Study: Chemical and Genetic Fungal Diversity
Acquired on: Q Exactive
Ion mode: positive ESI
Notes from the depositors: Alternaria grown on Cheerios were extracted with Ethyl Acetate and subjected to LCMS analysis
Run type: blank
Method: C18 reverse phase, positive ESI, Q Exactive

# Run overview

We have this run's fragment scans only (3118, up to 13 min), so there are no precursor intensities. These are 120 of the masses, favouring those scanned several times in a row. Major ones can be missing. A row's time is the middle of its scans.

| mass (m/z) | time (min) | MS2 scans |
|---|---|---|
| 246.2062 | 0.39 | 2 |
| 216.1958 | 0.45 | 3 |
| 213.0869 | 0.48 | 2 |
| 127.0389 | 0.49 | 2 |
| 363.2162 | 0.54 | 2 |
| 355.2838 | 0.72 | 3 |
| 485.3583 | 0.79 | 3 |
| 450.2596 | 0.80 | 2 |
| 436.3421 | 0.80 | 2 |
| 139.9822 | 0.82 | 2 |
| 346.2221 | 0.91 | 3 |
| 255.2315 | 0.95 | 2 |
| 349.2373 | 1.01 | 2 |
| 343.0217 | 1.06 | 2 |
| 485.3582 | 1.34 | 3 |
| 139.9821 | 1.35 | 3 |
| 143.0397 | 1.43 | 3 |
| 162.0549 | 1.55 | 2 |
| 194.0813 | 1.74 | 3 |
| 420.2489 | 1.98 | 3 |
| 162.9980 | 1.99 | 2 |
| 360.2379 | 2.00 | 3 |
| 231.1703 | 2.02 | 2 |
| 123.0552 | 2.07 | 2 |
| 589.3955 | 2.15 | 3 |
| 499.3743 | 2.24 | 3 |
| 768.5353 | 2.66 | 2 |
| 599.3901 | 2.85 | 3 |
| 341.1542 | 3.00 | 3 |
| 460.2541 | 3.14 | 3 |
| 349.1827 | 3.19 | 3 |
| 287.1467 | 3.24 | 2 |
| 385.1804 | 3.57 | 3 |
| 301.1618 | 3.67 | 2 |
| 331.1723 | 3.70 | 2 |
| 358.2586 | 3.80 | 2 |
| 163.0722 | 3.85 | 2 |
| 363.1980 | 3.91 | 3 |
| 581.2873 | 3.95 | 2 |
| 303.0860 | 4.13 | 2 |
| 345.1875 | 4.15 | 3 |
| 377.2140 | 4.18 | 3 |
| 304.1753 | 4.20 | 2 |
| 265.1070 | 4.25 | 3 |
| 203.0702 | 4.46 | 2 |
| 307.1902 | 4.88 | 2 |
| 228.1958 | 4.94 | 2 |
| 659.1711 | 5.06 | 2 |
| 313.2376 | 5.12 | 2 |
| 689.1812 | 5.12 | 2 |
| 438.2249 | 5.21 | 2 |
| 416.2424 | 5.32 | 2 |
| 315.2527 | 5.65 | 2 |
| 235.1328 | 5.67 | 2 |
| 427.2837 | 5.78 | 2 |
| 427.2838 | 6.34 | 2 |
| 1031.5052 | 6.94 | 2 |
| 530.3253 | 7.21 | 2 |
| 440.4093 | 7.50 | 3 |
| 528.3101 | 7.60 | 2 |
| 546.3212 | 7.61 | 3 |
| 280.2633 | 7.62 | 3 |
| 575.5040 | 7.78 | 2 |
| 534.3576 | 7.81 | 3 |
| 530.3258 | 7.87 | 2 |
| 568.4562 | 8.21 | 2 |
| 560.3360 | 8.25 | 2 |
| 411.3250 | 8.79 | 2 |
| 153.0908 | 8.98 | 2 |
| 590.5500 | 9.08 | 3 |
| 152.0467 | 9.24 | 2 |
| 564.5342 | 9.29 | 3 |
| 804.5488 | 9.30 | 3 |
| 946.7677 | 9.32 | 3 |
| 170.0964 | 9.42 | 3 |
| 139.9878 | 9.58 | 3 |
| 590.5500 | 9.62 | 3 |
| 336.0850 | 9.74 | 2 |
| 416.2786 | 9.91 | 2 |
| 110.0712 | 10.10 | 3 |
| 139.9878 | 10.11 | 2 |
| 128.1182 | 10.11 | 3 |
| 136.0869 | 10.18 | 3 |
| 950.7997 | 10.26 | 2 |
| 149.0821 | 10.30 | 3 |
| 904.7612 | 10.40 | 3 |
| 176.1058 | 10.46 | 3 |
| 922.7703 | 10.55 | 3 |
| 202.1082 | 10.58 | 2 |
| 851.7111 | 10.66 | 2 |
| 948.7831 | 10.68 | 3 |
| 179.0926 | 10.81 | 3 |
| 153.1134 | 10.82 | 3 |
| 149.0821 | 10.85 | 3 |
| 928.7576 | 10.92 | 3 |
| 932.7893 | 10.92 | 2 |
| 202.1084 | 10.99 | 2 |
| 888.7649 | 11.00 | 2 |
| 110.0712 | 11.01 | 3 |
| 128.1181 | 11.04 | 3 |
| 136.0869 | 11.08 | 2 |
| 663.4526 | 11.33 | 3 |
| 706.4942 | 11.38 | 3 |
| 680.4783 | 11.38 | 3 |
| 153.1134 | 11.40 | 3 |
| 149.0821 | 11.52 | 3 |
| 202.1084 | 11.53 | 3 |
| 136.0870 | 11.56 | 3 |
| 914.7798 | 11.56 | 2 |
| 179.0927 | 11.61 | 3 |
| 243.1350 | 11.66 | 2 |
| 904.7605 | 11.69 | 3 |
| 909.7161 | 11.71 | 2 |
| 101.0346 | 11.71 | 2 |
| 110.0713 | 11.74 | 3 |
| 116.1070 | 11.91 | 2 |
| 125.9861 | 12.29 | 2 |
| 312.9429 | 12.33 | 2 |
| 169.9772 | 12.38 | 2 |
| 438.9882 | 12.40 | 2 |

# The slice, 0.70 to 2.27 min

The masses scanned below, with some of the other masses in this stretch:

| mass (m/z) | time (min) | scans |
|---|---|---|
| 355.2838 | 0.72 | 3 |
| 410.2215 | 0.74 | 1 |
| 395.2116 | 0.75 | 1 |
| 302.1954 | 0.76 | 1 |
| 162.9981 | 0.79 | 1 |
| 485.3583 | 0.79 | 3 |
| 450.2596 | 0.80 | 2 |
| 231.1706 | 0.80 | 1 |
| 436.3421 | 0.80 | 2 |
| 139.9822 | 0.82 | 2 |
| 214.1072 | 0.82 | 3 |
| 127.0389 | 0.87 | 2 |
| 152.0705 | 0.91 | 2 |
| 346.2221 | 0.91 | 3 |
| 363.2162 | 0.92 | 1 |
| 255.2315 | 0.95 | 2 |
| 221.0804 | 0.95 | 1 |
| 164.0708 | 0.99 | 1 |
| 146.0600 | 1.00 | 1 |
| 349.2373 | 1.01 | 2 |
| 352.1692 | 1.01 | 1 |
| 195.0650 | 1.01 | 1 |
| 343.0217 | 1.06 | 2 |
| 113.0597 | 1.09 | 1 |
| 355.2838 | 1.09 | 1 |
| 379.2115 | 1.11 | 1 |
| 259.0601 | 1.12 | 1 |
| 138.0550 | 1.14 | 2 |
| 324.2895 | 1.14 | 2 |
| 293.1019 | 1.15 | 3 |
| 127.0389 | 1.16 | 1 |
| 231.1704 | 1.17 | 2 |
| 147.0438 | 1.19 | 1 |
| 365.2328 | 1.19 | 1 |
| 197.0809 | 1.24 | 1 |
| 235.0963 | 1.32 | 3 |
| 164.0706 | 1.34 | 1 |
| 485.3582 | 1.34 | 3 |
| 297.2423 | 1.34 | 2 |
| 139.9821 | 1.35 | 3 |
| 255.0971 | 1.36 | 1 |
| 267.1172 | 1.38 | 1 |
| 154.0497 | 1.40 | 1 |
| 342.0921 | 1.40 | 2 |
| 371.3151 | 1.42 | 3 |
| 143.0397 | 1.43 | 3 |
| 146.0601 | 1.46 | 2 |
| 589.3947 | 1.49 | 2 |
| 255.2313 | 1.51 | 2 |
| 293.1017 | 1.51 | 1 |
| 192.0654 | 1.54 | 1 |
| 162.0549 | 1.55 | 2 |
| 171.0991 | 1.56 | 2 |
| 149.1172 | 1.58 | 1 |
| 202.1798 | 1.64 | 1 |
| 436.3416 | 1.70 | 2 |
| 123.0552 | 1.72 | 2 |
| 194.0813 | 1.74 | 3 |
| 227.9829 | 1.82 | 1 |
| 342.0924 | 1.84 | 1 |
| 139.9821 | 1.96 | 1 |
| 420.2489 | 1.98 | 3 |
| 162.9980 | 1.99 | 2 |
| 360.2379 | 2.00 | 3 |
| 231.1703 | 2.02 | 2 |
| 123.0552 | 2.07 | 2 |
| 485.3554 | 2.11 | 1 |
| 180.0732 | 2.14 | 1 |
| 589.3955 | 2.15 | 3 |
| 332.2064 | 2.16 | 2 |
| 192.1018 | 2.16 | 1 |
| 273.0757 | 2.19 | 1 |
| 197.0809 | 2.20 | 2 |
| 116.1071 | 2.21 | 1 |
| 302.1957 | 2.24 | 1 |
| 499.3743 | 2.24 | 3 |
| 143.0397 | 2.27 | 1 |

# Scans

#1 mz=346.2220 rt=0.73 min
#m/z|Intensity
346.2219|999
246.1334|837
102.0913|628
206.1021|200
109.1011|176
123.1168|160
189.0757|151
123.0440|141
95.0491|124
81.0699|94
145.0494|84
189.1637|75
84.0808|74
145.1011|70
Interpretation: Ion C17H32NO6+, likely [M+H]+ of C17H31NO6; structure open.
Assigned peaks: 81.0699 C6H9+ | 84.0808 C5H10N+ | 95.0491 C6H7O+ | 102.0913 C5H12NO+ | 109.1011 C8H13+ | 123.0440 C7H7O2+ | 123.1168 C9H15+ | 145.0494 C6H9O4+ | 145.1011 C11H13+ | 189.0757 C8H13O5+ | 189.1637 C14H21+ | 206.1021 C8H16NO5+ | 246.1334 C11H20NO5+ | 346.2219 C17H32NO6+ (precursor)
Possible structures for C17H31NO6 [M+H]+ (probability): CC1(C)CC(O)CC(C)(C)N1CCOC(=O)CCC(=O)OCCO (in silico): 16% | COC(=O)CC(OCCN1C(C)(C)CC(O)CC1(C)C)C(=O)OC: 3% | none of these: 81%

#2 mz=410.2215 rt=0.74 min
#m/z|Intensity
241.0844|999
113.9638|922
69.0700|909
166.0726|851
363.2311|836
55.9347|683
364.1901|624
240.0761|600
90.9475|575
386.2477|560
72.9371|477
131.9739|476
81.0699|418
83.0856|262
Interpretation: Fragments with one fitting formula: 166.0726 C6H8N5O+, 83.0856 C6H11+, 81.0699 C6H9+, 69.0700 C5H9+. Formula: undetermined. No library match.

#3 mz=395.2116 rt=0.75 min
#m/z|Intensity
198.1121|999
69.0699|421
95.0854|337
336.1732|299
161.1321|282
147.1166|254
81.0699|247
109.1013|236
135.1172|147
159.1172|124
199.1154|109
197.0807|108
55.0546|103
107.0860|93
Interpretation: Possibly a dimer of the ion at 198.1121. Fragments with one fitting formula: 161.1321 C12H17+, 159.1172 C12H15+, 147.1166 C11H15+, 135.1172 C10H15+, 109.1013 C8H13+, 107.0860 C8H11+, 95.0854 C7H11+, 81.0699 C6H9+, 69.0699 C5H9+, 55.0546 C4H7+. Formula: undetermined. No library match.

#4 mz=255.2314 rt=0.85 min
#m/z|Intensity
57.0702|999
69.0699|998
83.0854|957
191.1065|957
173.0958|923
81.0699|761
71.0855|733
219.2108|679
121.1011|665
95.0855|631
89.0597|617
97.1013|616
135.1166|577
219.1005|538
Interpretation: Composition C16H31O2+; not identified further.
Assigned peaks: 57.0702 C4H9+ | 69.0699 C5H9+ | 71.0855 C5H11+ | 81.0699 C6H9+ | 83.0854 C6H11+ | 95.0855 C7H11+ | 97.1013 C7H13+ | 121.1011 C9H13+ | 135.1166 C10H15+ | 219.2108 C16H27+ (2 H2O lost)

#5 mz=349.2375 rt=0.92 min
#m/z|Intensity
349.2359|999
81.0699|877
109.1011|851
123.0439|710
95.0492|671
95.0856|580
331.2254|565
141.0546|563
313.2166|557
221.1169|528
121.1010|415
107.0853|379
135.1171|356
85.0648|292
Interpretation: Composition C21H33O4+; not identified further.
Assigned peaks: 81.0699 C6H9+ | 85.0648 C5H9O+ | 95.0492 C6H7O+ | 95.0856 C7H11+ | 107.0853 C8H11+ | 109.1011 C8H13+ | 121.1010 C9H13+ | 123.0439 C7H7O2+ | 135.1171 C10H15+ | 141.0546 C7H9O3+ | 221.1169 C13H17O3+ | 313.2166 C21H29O2+ (2 H2O lost) | 349.2359 C21H33O4+ (precursor)

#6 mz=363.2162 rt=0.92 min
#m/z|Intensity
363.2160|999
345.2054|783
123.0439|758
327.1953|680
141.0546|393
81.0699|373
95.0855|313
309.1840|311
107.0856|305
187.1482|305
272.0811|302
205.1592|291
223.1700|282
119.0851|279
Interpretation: Ion C21H31O5+, likely [M+H]+ of C21H30O5; structure open. Likely class: Prenol lipids.
Assigned peaks: 81.0699 C6H9+ | 95.0855 C7H11+ | 107.0856 C8H11+ | 119.0851 C9H11+ | 123.0439 C7H7O2+ | 141.0546 C7H9O3+ | 187.1482 C14H19+ | 205.1592 C14H21O+ | 223.1700 C14H23O2+ | 309.1840 C21H25O2+ (3 H2O lost) | 327.1953 C21H27O3+ (2 H2O lost) | 345.2054 C21H29O4+ (H2O lost) | 363.2160 C21H31O5+ (precursor)
Possible structures for C21H30O5 [M+H]+ (probability): Tricycloalternarene K, CC(CCCC(C)C1=CCC2(C)OC3=C(CC12)C(=O)CCC3O)C(=O)O: 8% | CC(CCCC(C)C1=CCC2(C)OC3=C(CC12)C(=O)C(O)CC3)C(=O)O: 4% | CC(C=O)=CCCC(C)C1=CCC(C)(O)C1CC1=C(O)CCC(O)C1=O: 3% | none of these: 85%

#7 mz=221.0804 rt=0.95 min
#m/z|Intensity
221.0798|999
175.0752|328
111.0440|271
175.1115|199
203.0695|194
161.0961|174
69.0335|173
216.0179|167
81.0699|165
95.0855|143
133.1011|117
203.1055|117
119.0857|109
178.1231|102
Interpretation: Composition C12H13O4+; not identified further.
Assigned peaks: 69.0335 C4H5O+ | 81.0699 C6H9+ | 111.0440 C6H7O2+ | 119.0857 C9H11+ | 133.1011 C10H13+ (C2O4 lost) | 175.0752 C11H11O2+ (CH2O2 lost) | 203.0695 C12H11O3+ (H2O lost) | 221.0798 C12H13O4+ (precursor)

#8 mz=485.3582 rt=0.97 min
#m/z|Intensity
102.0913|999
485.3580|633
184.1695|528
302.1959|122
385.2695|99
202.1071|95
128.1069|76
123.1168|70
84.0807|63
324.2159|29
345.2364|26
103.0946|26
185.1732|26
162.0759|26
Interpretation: Ion C26H49N2O6+, likely [M+H]+ of C26H48N2O6; structure open. Likely class: Piperidines.
Assigned peaks: 84.0807 C5H10N+ | 102.0913 C5H12NO+ | 123.1168 C9H15+ | 128.1069 C7H14NO+ | 184.1695 C11H22NO+ | 202.1071 C9H16NO4+ | 302.1959 C15H28NO5+ | 385.2695 C20H37N2O5+ | 485.3580 C26H49N2O6+ (precursor)
Possible structures for C26H48N2O6 [M+H]+ (probability): CC1(C)CC(OC(=O)CCC(=O)OC2CC(C)(C)N(CCO)C(C)(C)C2)CC(C)(C)N1CCO: 49% | CCON1C(C)(C)CC(OC(=O)CCC(=O)OC2CC(C)(C)N(OCC)C(C)(C)C2)CC1(C)C: 5% | none of these: 46%

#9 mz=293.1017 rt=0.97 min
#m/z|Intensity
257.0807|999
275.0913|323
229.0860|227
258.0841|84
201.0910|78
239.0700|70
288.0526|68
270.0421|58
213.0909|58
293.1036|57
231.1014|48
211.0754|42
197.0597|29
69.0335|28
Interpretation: C15H16O6, seen as [M+H]+. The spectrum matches Altenuene, COc1cc(O)c2c(c1)C1=CC(O)C(O)CC1(C)OC2=O (MSI level 2). (Organoheterocyclic compounds / Benzopyrans).
Assigned peaks: 69.0335 C4H5O+ | 197.0597 C13H9O2+ | 201.0910 C13H13O2+ (C2H4O4 lost) | 211.0754 C14H11O2+ | 213.0909 C14H13O2+ (CH4O4 lost) | 229.0860 C14H13O3+ (CH2O2 + H2O lost) | 231.1014 C14H15O3+ (CH2O3 lost) | 239.0700 C15H11O3+ (3 H2O lost) | 257.0807 C15H13O4+ (2 H2O lost) | 275.0913 C15H15O5+ (H2O lost) | 293.1036 C15H17O6+ (precursor)

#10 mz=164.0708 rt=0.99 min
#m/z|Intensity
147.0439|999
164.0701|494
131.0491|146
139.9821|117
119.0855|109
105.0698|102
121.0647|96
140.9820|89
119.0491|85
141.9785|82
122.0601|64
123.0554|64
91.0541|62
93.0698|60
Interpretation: Composition C9H10NO2+; not identified further.
Assigned peaks: 91.0541 C7H7+ (C2H3NO2 lost) | 93.0698 C7H9+ (C2HNO2 lost) | 105.0698 C8H9+ (CHNO2 lost) | 119.0491 C8H7O+ (CH3NO lost) | 121.0647 C8H9O+ (HNCO lost) | 122.0601 C7H8NO+ (C2H2O lost) | 147.0439 C9H7O2+ (NH3 lost) | 164.0701 C9H10NO2+ (precursor)

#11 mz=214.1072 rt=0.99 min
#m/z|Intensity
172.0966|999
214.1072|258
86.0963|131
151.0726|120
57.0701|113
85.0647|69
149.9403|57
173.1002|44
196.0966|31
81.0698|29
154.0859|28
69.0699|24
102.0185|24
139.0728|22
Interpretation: Composition C10H16NO4+; not identified further.
Assigned peaks: 57.0701 C4H9+ | 85.0647 C5H9O+ | 86.0963 C5H12N+ | 172.0966 C8H14NO3+ (C2H2O lost) | 214.1072 C10H16NO4+ (precursor)

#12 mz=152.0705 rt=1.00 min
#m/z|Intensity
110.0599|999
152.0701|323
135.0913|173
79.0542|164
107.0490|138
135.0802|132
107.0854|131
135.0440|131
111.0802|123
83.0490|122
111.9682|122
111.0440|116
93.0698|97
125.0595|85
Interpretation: Composition C8H10NO2+; not identified further.
Assigned peaks: 79.0542 C6H7+ (C2H3NO2 lost) | 83.0490 C5H7O+ (C3H3NO lost) | 93.0698 C7H9+ (CHNO2 lost) | 107.0490 C7H7O+ (CH3NO lost) | 110.0599 C6H8NO+ (C2H2O lost) | 111.0440 C6H7O2+ (C2H3N lost) | 125.0595 C7H9O2+ (HCN lost) | 135.0440 C8H7O2+ (NH3 lost) | 152.0701 C8H10NO2+ (precursor)

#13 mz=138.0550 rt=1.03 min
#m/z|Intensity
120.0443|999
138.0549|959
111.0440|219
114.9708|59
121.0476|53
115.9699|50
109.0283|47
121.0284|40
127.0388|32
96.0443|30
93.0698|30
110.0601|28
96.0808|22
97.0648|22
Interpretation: Composition C7H8NO2+; not identified further.
Assigned peaks: 109.0283 C6H5O2+ (CH3N lost) | 111.0440 C6H7O2+ (HCN lost) | 120.0443 C7H6NO+ (H2O lost) | 121.0284 C7H5O2+ (NH3 lost) | 138.0549 C7H8NO2+ (precursor)

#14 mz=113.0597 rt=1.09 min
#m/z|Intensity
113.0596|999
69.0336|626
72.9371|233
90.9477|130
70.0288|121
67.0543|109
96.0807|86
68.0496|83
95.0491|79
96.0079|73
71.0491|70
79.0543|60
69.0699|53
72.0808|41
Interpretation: Composition C6H9O2+; not identified further.
Assigned peaks: 67.0543 C5H7+ (CH2O2 lost) | 69.0336 C4H5O+ (C2H4O lost) | 69.0699 C5H9+ (CO2 lost) | 71.0491 C4H7O+ (C2H2O lost) | 95.0491 C6H7O+ (H2O lost) | 113.0596 C6H9O2+ (precursor)
Possible structures for C6H10O3 [M+H-H2O]+ (probability): (Hydroxyethyl)methacrylate, C=C(C)C(=O)OCCO: 14% | none of these: 86%

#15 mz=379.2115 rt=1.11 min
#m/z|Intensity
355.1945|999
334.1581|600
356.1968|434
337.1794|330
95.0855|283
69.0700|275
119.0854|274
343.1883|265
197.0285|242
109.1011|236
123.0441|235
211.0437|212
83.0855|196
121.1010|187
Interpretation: Fragments with one fitting formula: 123.0441 C7H7O2+, 121.1010 C9H13+, 119.0854 C9H11+, 109.1011 C8H13+, 95.0855 C7H11+, 83.0855 C6H11+, 69.0700 C5H9+. Formula: undetermined. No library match.

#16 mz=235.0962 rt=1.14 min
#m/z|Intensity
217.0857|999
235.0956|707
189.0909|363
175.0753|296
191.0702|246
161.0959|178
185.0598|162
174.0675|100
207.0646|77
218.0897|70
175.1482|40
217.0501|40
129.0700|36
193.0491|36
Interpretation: Ion C13H15O4+, likely [M+H]+ of C13H14O4; structure open.
Assigned peaks: 161.0959 C11H13O+ (C2H2O3 lost) | 174.0675 C11H10O2+• | 175.0753 C11H11O2+ (C2H4O2 lost) | 185.0598 C12H9O2+ | 189.0909 C12H13O2+ (CH2O2 lost) | 191.0702 C11H11O3+ (C2H4O lost) | 207.0646 C11H11O4+ (C2H4 lost) | 217.0857 C13H13O3+ (H2O lost) | 235.0956 C13H15O4+ (precursor)

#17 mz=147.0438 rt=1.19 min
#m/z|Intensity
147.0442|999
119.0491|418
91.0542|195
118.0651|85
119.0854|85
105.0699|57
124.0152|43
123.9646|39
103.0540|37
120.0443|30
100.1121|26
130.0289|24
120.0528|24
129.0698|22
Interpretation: Composition C9H7O2+; not identified further.
Assigned peaks: 91.0542 C7H7+ (C2O2 lost) | 103.0540 C8H7+ (CO2 lost) | 119.0491 C8H7O+ (CO lost) | 147.0442 C9H7O2+ (precursor)

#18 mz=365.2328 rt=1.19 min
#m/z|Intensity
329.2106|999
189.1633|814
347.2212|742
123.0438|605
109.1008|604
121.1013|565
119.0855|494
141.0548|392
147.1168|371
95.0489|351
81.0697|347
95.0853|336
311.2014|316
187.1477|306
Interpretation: Composition C21H33O5+; not identified further.
Assigned peaks: 81.0697 C6H9+ | 95.0489 C6H7O+ | 95.0853 C7H11+ | 109.1008 C8H13+ | 119.0855 C9H11+ | 121.1013 C9H13+ | 123.0438 C7H7O2+ | 141.0548 C7H9O3+ | 147.1168 C11H15+ | 187.1477 C14H19+ | 189.1633 C14H21+ | 311.2014 C21H27O2+ (3 H2O lost) | 329.2106 C21H29O3+ (2 H2O lost) | 347.2212 C21H31O4+ (H2O lost)

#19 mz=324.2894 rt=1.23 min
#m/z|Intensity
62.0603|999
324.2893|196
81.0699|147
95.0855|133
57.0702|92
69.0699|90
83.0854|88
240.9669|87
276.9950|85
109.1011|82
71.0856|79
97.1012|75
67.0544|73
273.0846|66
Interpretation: [M+H]+ of NAE 18:2, C20H37NO2 (rule-based lipid annotation).
Assigned peaks: 57.0702 C4H9+ | 62.0603 C2H8NO+ | 67.0544 C5H7+ | 69.0699 C5H9+ | 71.0856 C5H11+ | 81.0699 C6H9+ | 83.0854 C6H11+ | 95.0855 C7H11+ | 97.1012 C7H13+ | 109.1011 C8H13+ | 324.2893 C20H38NO2+ (precursor)

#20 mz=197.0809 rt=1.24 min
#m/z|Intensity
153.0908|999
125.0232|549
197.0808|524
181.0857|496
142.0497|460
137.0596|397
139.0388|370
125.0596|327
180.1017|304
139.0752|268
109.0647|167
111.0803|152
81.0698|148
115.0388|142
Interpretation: Composition C10H13O4+; not identified further.
Assigned peaks: 81.0698 C6H9+ | 109.0647 C7H9O+ (C3H4O3 lost) | 111.0803 C7H11O+ (C3H2O3 lost) | 115.0388 C5H7O3+ (C5H6O lost) | 125.0232 C6H5O3+ (C4H8O lost) | 125.0596 C7H9O2+ (C3H4O2 lost) | 137.0596 C8H9O2+ (C2H4O2 lost) | 139.0388 C7H7O3+ (C3H6O lost) | 139.0752 C8H11O2+ (C2H2O2 lost) | 153.0908 C9H13O2+ (CO2 lost) | 197.0808 C10H13O4+ (precursor)

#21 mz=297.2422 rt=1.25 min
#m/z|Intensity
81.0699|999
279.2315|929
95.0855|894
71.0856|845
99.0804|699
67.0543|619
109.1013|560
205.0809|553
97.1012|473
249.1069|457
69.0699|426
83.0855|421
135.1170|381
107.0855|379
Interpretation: Composition C18H33O3+; not identified further.
Assigned peaks: 67.0543 C5H7+ | 69.0699 C5H9+ | 71.0856 C5H11+ | 81.0699 C6H9+ | 83.0855 C6H11+ | 95.0855 C7H11+ | 97.1012 C7H13+ | 99.0804 C6H11O+ | 107.0855 C8H11+ | 109.1013 C8H13+ | 135.1170 C10H15+ | 279.2315 C18H31O2+ (H2O lost)

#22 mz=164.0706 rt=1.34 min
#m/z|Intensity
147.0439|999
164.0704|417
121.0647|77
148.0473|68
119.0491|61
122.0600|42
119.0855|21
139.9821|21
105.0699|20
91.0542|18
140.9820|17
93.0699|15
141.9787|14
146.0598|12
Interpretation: Composition C9H10NO2+; not identified further.
Assigned peaks: 119.0491 C8H7O+ (CH3NO lost) | 121.0647 C8H9O+ (HNCO lost) | 122.0600 C7H8NO+ (C2H2O lost) | 147.0439 C9H7O2+ (NH3 lost) | 164.0704 C9H10NO2+ (precursor)

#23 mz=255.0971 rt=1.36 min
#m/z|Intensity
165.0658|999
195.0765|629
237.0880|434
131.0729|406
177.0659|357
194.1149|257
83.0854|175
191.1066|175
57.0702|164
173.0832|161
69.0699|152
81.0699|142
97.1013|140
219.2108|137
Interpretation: Composition C11H15N2O5+; not identified further. Likely class: Benzene and substituted derivatives.
Assigned peaks: 57.0702 C4H9+ | 69.0699 C5H9+ | 81.0699 C6H9+ | 83.0854 C6H11+ | 97.1013 C7H13+ | 131.0729 C9H9N+• | 165.0658 C8H9N2O2+ (C3H6O3 lost) | 177.0659 C9H9N2O2+ (C2H6O3 lost) | 195.0765 C9H11N2O3+ (C2H4O2 lost)

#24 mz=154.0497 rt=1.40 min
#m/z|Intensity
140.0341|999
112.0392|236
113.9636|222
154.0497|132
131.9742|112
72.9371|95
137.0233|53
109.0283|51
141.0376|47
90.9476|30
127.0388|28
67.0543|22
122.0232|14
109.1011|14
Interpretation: Ion C7H8NO3+, likely [M+H]+ of C7H7NO3; structure open.
Assigned peaks: 109.0283 C6H5O2+ (CH3NO lost) | 112.0392 C5H6NO2+ (C2H2O lost) | 137.0233 C7H5O3+ (NH3 lost) | 140.0341 C6H6NO3+ (CH2 lost) | 154.0497 C7H8NO3+ (precursor)

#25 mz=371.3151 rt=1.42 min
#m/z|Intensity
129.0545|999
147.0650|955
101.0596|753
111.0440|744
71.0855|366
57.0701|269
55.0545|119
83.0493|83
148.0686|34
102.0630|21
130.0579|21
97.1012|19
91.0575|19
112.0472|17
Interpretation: Putatively Di(2-ethylhexyl) adipate (C22H42O4, [M+H]+): CCCCC(CC)COC(=O)CCCCC(=O)OCC(CC)CCCC.
Assigned peaks: 55.0545 C4H7+ | 57.0701 C4H9+ from *CCCC | 71.0855 C5H11+ | 83.0493 C5H7O+ | 101.0596 C5H9O2+ | 111.0440 C6H7O2+ | 129.0545 C6H9O3+ | 147.0650 C6H11O4+

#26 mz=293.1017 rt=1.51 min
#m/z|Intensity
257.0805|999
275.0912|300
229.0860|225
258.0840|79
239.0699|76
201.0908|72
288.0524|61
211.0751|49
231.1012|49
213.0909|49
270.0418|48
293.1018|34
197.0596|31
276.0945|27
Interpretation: [M+H]+ of Altenuene (C15H16O6); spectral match. COc1cc(O)c2c(c1)C1=CC(O)C(O)CC1(C)OC2=O. Belongs to Benzopyrans.
Assigned peaks: 197.0596 C13H9O2+ | 201.0908 C13H13O2+ (C2H4O4 lost) | 211.0751 C14H11O2+ | 213.0909 C14H13O2+ (CH4O4 lost) | 229.0860 C14H13O3+ (CH2O2 + H2O lost) | 231.1012 C14H15O3+ (CH2O3 lost) | 239.0699 C15H11O3+ (3 H2O lost) | 257.0805 C15H13O4+ (2 H2O lost) | 275.0912 C15H15O5+ (H2O lost) | 293.1018 C15H17O6+ (precursor)

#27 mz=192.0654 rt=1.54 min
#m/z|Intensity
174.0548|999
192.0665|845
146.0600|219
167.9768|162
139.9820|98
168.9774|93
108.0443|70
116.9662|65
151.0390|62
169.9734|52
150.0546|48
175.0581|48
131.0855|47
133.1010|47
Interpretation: Composition C10H10NO3+; not identified further.
Assigned peaks: 108.0443 C6H6NO+ (C4H4O2 lost) | 146.0600 C9H8NO+ (CH2O2 lost) | 150.0546 C8H8NO2+ (C2H2O lost) | 151.0390 C8H7O3+ (C2H3N lost) | 174.0548 C10H8NO2+ (H2O lost) | 192.0665 C10H10NO3+ (precursor)

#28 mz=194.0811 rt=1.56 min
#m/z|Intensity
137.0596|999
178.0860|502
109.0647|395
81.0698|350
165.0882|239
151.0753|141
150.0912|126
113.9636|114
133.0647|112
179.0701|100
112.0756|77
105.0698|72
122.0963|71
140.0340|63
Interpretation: Composition C10H12NO3+; not identified further.
Assigned peaks: 81.0698 C6H9+ | 105.0698 C8H9+ (C2H3NO3 lost) | 109.0647 C7H9O+ (C3H3NO2 lost) | 112.0756 C6H10NO+ (C4H2O2 lost) | 122.0963 C8H12N+ (C2O3 lost) | 133.0647 C9H9O+ (CH3NO2 lost) | 137.0596 C8H9O2+ (C2H3NO lost) | 140.0340 C6H6NO3+ (C4H6 lost) | 150.0912 C9H12NO+ (CO2 lost) | 151.0753 C9H11O2+ (HNCO lost)

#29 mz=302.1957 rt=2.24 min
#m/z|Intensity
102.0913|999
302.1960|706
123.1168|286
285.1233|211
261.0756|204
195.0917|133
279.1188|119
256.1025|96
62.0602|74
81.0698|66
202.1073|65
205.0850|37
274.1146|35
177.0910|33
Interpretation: Composition C15H28NO5+; not identified further. This scan alone may not settle the call.
Assigned peaks: 62.0602 C2H8NO+ | 81.0698 C6H9+ | 102.0913 C5H12NO+ | 123.1168 C9H15+ | 202.1073 C9H16NO4+ | 302.1960 C15H28NO5+ (precursor)

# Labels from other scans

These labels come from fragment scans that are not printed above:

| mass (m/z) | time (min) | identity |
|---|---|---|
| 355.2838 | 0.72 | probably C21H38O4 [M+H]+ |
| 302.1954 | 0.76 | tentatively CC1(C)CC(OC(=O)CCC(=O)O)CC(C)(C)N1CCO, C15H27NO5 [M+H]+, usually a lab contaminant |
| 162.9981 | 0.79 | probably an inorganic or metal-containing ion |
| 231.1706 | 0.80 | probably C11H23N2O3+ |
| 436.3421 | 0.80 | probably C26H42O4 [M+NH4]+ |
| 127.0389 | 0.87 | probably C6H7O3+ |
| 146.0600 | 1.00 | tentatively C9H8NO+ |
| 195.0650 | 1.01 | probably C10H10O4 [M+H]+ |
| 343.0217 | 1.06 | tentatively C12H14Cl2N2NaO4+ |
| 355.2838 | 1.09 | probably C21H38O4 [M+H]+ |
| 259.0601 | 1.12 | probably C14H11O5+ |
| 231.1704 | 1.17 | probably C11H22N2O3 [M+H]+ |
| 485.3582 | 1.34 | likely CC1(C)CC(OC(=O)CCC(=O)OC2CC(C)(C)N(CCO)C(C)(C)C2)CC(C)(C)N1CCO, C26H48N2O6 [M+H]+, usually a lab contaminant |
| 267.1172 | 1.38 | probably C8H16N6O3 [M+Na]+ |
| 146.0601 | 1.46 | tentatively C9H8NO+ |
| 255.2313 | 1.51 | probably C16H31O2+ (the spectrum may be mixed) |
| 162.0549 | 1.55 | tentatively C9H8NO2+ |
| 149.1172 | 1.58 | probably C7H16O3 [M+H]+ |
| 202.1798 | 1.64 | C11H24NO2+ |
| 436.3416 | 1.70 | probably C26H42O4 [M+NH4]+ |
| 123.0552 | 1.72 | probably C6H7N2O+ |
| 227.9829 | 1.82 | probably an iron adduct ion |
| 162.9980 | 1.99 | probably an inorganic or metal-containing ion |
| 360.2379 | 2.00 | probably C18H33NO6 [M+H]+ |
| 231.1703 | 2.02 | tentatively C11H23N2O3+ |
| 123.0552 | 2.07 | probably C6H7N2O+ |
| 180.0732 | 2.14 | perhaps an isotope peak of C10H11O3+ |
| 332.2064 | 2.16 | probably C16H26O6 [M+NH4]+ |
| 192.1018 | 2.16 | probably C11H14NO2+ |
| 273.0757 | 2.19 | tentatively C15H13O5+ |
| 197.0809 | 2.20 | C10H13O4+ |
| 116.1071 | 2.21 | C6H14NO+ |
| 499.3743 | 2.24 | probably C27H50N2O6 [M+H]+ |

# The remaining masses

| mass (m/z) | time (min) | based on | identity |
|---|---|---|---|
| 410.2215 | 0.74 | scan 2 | unlabelled |
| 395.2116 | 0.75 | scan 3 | unlabelled |
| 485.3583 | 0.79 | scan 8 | probably C26H48N2O6 [M+H]+ |
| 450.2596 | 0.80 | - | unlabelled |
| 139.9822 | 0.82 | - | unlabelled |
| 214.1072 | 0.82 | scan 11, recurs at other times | C10H16NO4+ (perhaps background, or a peak's tail) |
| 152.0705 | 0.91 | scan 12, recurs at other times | C8H10NO2+ (perhaps background, or a peak's tail) |
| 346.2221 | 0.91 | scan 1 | probably C17H31NO6 [M+H]+ |
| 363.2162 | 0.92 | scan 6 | probably C21H30O5 [M+H]+ |
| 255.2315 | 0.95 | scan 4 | C16H31O2+ |
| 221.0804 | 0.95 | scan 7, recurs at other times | C12H13O4+ (perhaps background, or a peak's tail) |
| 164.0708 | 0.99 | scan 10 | C9H10NO2+ |
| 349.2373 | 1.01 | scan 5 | C21H33O4+ |
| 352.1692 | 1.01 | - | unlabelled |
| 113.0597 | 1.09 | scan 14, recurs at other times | C6H9O2+ (perhaps background, or a peak's tail) |
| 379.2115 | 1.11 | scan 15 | unlabelled |
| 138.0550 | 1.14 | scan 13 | C7H8NO2+ |
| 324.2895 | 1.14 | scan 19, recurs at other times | NAE 18:2, C20H37NO2 [M+H]+ (perhaps background, or a peak's tail) |
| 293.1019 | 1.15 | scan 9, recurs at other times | putatively Altenuene, C15H16O6 [M+H]+ (perhaps background, or a peak's tail) |
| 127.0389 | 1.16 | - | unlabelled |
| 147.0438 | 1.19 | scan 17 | C9H7O2+ |
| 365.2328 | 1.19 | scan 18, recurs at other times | C21H33O5+ (perhaps background, or a peak's tail) |
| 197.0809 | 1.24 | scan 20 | C10H13O4+ |
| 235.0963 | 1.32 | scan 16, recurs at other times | probably C13H14O4 [M+H]+ (perhaps background, or a peak's tail) |
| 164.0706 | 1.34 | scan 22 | C9H10NO2+ |
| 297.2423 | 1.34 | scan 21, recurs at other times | C18H33O3+ (perhaps background, or a peak's tail) |
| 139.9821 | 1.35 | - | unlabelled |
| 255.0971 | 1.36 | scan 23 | C11H15N2O5+ |
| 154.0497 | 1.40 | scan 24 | probably C7H7NO3 [M+H]+ |
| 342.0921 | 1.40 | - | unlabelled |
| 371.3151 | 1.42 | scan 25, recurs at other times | putatively Di(2-ethylhexyl) adipate, C22H42O4 [M+H]+, usually a lab contaminant (perhaps background, or a peak's tail) |
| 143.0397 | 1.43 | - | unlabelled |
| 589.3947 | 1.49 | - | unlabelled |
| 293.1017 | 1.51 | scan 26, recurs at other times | putatively Altenuene, C15H16O6 [M+H]+ (perhaps background, or a peak's tail) |
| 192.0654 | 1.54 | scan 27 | C10H10NO3+ |
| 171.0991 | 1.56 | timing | probably [M+Na]+ of the molecule that gives 149.1172 (C7H16O3) |
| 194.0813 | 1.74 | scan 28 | C10H12NO3+ |
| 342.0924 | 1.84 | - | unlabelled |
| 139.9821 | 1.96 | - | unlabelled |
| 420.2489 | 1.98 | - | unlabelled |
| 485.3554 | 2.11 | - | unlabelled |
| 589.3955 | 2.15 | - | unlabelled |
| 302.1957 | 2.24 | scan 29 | probably C15H28NO5+ |
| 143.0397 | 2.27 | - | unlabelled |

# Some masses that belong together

- At 1.58 min, 2 masses probably come from one molecule, C7H16O3: 149.1172 [M+H]+ and 171.0991 [M+Na]+.